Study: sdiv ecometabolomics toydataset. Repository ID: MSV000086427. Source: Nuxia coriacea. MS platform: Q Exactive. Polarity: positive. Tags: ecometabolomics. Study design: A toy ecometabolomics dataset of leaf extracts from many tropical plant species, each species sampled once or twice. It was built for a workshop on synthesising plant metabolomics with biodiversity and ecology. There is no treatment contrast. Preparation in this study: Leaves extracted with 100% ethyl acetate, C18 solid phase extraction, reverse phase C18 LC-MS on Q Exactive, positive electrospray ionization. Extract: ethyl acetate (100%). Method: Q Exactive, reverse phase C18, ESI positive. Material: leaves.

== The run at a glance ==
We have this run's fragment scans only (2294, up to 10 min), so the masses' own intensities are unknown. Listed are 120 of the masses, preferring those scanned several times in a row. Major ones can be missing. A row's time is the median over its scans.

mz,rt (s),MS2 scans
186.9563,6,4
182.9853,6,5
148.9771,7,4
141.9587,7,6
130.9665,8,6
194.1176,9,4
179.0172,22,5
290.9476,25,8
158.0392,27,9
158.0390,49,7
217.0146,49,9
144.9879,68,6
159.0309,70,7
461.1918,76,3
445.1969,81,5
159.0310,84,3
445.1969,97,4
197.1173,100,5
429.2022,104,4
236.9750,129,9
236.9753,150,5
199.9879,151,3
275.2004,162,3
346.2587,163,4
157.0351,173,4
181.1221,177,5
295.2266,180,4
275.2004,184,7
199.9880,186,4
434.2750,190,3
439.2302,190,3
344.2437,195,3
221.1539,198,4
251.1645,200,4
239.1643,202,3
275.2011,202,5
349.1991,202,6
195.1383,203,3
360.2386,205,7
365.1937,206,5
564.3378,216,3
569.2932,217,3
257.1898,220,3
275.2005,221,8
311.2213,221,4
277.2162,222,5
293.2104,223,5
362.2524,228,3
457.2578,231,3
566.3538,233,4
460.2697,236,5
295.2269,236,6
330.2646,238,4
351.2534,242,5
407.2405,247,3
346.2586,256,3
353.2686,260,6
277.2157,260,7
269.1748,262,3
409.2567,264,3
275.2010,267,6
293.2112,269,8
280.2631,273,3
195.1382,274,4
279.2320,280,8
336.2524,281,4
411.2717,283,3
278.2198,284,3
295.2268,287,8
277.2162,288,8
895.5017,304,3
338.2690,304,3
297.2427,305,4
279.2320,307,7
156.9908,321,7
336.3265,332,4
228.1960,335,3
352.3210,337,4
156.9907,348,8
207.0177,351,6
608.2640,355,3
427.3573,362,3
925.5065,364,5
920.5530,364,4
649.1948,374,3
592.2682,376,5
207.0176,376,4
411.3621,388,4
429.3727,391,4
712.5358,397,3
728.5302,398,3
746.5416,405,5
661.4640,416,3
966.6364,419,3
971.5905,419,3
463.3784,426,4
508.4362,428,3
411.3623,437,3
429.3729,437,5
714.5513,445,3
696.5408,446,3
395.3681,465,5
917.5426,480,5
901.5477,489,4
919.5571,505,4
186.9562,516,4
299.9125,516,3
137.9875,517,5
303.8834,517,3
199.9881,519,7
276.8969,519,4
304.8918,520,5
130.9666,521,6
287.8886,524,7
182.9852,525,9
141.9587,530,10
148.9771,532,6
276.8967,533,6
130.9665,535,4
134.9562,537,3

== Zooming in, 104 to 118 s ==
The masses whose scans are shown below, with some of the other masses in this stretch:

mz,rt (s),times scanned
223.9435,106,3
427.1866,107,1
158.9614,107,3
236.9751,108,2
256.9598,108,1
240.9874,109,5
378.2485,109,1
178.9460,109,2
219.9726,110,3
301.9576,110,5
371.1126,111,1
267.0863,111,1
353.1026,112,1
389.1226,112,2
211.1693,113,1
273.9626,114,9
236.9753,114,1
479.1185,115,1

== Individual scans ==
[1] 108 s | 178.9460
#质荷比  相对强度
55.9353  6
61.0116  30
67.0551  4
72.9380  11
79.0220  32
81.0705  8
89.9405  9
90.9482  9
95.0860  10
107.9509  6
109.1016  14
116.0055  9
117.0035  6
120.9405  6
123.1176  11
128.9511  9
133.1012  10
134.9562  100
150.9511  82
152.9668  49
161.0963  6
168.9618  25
Reads as inorganic or metal-containing ion. Confidence 0.80.

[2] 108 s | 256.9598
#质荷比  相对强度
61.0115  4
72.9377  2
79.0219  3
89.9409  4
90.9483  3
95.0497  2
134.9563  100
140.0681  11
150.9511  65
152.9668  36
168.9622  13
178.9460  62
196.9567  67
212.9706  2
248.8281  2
Reads as inorganic or metal-containing ion. Confidence 0.80.

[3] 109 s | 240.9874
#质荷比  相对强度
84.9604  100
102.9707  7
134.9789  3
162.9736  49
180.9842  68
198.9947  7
Reads as inorganic or metal-containing ion. Confidence 0.80.

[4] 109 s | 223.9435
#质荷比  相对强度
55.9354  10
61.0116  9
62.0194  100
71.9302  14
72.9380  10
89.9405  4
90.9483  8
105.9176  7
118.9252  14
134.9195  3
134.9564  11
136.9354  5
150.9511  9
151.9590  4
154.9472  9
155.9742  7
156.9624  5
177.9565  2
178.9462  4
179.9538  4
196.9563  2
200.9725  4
Reads as inorganic or metal-containing ion. Confidence 0.80.

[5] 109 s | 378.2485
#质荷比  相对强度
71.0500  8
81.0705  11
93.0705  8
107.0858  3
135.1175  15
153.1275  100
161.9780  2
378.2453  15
Ion C18H36NO7+, likely [M+NH4]+ of C18H32O7; structure open. Confidence 0.92.
Annotated peaks: 71.0500 C4H7O+ | 81.0705 C6H9+ | 93.0705 C7H9+ | 135.1175 C10H15+ | 153.1275 C10H17O+

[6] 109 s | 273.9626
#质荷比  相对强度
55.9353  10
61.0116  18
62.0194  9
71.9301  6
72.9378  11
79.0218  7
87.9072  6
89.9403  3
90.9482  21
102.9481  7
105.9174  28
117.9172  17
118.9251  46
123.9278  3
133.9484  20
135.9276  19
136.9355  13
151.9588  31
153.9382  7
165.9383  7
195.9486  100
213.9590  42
Reads as inorganic or metal-containing ion. Confidence 0.80.

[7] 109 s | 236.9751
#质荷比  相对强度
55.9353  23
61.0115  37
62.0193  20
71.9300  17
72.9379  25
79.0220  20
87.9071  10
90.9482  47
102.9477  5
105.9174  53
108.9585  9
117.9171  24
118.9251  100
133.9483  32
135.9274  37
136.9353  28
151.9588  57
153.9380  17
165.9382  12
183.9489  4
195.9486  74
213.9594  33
Reads as inorganic or metal-containing ion. Confidence 0.80.

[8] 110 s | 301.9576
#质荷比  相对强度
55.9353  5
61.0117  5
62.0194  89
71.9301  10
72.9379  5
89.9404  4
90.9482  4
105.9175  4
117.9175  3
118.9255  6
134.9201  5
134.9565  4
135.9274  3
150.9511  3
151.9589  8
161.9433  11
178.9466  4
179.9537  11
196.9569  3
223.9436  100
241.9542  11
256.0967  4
Reads as inorganic or metal-containing ion. Confidence 0.80.

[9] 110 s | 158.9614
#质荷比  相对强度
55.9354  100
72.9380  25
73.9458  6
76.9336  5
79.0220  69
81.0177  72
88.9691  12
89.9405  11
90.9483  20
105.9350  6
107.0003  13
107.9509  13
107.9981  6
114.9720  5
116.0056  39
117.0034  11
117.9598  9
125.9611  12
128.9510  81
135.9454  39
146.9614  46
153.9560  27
Reads as salt cluster ion. Confidence 0.80.

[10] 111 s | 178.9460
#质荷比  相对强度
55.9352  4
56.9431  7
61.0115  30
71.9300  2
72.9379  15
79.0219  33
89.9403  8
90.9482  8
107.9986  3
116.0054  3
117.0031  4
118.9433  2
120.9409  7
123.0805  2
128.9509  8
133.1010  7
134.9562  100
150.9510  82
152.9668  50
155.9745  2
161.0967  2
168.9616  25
Reads as inorganic or metal-containing ion. Confidence 0.80.

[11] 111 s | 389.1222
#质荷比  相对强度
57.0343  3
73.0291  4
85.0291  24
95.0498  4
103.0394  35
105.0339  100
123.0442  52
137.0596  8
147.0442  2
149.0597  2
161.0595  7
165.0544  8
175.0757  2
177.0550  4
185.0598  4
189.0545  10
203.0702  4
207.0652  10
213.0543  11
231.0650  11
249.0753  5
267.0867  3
Ion formula C20H21O8+; adduct and structure open. This scan alone may not settle the call. Confidence 0.91.
Annotated peaks: 73.0291 C3H5O2+ | 85.0291 C4H5O2+ | 95.0498 C6H7O+ | 103.0394 C4H7O3+ | 105.0339 C7H5O+ | 123.0442 C7H7O2+ | 137.0596 C8H9O2+ | 161.0595 C10H9O2+ | 165.0544 C9H9O3+ | 185.0598 C12H9O2+ | 189.0545 C11H9O3+ | 203.0702 C12H11O3+ | 207.0652 C11H11O4+ | 213.0543 C13H9O3+ | 231.0650 C13H11O4+ | 249.0753 C13H13O5+

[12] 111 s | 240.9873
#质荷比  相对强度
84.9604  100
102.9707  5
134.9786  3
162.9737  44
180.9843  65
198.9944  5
Reads as inorganic or metal-containing ion. Confidence 0.80.

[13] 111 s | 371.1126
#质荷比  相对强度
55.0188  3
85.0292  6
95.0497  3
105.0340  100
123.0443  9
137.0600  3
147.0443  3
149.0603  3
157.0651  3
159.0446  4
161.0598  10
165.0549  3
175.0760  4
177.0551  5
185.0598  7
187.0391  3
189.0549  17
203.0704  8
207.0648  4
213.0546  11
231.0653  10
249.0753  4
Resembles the [M+H-H2O]+ spectrum of Poliothrysoside (O=C(OCC1OC(Oc2ccc(O)cc2CO)C(O)C(O)C1O)c1ccccc1, m/z 389.1231); the precursor differs by -H2O. Ion formula C20H19O7+. The scaffold is a hypothesis.
Annotated peaks: 85.0292 C4H5O2+ | 95.0497 C6H7O+ | 105.0340 C7H5O+ | 123.0443 C7H7O2+ | 137.0600 C8H9O2+ | 147.0443 C9H7O2+ | 149.0603 C9H9O2+ | 157.0651 C11H9O+ | 159.0446 C10H7O2+ | 161.0598 C10H9O2+ | 165.0549 C9H9O3+ | 175.0760 C11H11O2+ | 177.0551 C10H9O3+ | 185.0598 C12H9O2+ | 187.0391 C11H7O3+ | 189.0549 C11H9O3+ | 203.0704 C12H11O3+ | 207.0648 C11H11O4+ | 213.0546 C13H9O3+ | 231.0653 C13H11O4+ | 249.0753 C13H13O5+

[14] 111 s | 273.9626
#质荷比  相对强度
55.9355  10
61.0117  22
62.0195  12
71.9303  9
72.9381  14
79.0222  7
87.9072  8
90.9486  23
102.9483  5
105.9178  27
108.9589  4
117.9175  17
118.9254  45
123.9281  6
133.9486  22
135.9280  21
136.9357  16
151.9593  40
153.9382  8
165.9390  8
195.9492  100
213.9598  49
Reads as inorganic or metal-containing ion. Confidence 0.80.

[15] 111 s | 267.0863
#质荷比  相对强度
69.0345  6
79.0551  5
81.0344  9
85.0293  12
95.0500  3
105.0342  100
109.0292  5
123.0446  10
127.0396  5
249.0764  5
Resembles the [M+H]+ spectrum of 4,6-O-Benzylidene-D-glucopyranose (OC1OC2COC(c3ccccc3)OC2C(O)C1O, m/z 269.1020); the precursor differs by -H2. So [M+H]+ of C13H14O6. The link is tentative.
Annotated peaks: 69.0345 C4H5O+ | 79.0551 C6H7+ | 81.0344 C5H5O+ | 85.0293 C4H5O2+ | 105.0342 C7H5O+ | 127.0396 C6H7O3+ | 249.0764 C13H13O5+ loss of H2O

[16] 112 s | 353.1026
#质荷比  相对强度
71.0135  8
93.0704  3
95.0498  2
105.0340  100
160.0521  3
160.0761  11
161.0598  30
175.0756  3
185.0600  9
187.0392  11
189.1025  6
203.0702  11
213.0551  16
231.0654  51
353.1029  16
Ion formula C20H17O6+; adduct and structure open. Confidence 0.99.
Annotated peaks: 71.0135 C3H3O2+ | 105.0340 C7H5O+ | 161.0598 C10H9O2+ | 185.0600 C12H9O2+ | 187.0392 C11H7O3+ | 203.0702 C12H11O3+ | 213.0551 C13H9O3+ | 231.0654 C13H11O4+ | 353.1029 C20H17O6+ precursor

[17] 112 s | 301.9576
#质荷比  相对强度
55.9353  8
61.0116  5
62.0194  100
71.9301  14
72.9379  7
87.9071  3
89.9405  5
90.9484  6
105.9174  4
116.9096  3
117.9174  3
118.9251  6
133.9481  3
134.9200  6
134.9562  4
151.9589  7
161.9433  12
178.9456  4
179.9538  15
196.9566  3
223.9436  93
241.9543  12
Reads as inorganic or metal-containing ion. Confidence 0.80.

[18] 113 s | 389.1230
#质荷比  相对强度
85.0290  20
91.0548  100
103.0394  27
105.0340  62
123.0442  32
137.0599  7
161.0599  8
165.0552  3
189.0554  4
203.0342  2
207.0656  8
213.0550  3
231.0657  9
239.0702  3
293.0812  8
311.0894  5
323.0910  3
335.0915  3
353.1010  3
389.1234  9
Ion C20H21O8+, likely [M+H]+ of C20H20O8; structure open. Confidence 0.71.
Annotated peaks: 85.0290 C4H5O2+ | 91.0548 C7H7+ | 103.0394 C4H7O3+ | 105.0340 C7H5O+ | 123.0442 C7H7O2+ | 137.0599 C8H9O2+ | 161.0599 C10H9O2+ | 189.0554 C11H9O3+ | 207.0656 C11H11O4+ | 231.0657 C13H11O4+ | 293.0812 C18H13O4+ | 389.1234 C20H21O8+ precursor

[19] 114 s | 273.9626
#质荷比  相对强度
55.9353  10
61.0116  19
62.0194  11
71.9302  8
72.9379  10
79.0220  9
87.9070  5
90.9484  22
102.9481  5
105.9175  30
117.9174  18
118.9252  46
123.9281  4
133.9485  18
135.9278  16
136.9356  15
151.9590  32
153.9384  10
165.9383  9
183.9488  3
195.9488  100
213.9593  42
Reads as inorganic or metal-containing ion. Confidence 0.80.

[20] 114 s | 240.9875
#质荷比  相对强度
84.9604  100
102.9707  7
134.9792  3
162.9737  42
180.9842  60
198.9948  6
Reads as inorganic or metal-containing ion. Confidence 0.80.

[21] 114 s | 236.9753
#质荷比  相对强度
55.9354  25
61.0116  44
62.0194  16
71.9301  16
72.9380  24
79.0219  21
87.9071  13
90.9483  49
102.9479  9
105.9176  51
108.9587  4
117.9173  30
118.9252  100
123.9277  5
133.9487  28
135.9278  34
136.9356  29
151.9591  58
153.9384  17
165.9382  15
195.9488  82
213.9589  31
Reads as inorganic or metal-containing ion. Confidence 0.80.

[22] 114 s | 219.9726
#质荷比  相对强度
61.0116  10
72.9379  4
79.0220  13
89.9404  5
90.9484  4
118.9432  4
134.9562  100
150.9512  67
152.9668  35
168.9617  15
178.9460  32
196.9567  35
Reads as inorganic or metal-containing ion. Confidence 0.80.

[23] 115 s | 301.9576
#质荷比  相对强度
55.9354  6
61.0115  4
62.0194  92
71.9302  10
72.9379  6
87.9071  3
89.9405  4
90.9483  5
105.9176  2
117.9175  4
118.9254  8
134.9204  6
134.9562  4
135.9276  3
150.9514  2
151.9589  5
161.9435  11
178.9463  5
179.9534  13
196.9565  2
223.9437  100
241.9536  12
Reads as inorganic or metal-containing ion. Confidence 0.80.

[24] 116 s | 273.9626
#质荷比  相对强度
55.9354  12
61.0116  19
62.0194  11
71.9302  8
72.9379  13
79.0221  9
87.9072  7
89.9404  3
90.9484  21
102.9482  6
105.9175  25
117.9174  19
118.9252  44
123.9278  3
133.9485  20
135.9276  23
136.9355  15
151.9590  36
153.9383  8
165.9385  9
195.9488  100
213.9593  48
Reads as inorganic or metal-containing ion. Confidence 0.80.

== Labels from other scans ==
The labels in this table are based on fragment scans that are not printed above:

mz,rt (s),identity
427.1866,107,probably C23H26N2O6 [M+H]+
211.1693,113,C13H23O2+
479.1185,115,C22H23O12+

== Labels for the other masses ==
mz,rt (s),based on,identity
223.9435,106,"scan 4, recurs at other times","probably an inorganic or metal-containing ion (perhaps background, or a peak's tail)"
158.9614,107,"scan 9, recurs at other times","probably a salt cluster ion (perhaps background, or a peak's tail)"
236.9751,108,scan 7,probably an inorganic or metal-containing ion
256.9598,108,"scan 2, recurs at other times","probably an inorganic or metal-containing ion (perhaps background, or a peak's tail)"
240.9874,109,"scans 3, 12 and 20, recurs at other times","probably an inorganic or metal-containing ion (perhaps background, or a peak's tail)"
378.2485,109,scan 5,probably C18H32O7 [M+NH4]+
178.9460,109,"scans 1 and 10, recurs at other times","probably an inorganic or metal-containing ion (perhaps background, or a peak's tail)"
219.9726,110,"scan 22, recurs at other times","probably an inorganic or metal-containing ion (perhaps background, or a peak's tail)"
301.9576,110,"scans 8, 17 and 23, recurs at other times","probably an inorganic or metal-containing ion (perhaps background, or a peak's tail)"
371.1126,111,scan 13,C20H19O7+
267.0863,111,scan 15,probably C13H14O6 [M+H]+
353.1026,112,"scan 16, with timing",probably [M+H-2H2O]+ of the molecule that gives 389.1226 (C20H20O8)
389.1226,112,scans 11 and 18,probably C20H20O8 [M+H]+
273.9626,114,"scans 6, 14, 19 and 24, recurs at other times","probably an inorganic or metal-containing ion (perhaps background, or a peak's tail)"
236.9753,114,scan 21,probably an inorganic or metal-containing ion

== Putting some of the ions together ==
- At 112 s, 2 masses probably come from one molecule, C20H20O8: 389.1226 [M+H]+ and 353.1026 [M+H-2H2O]+.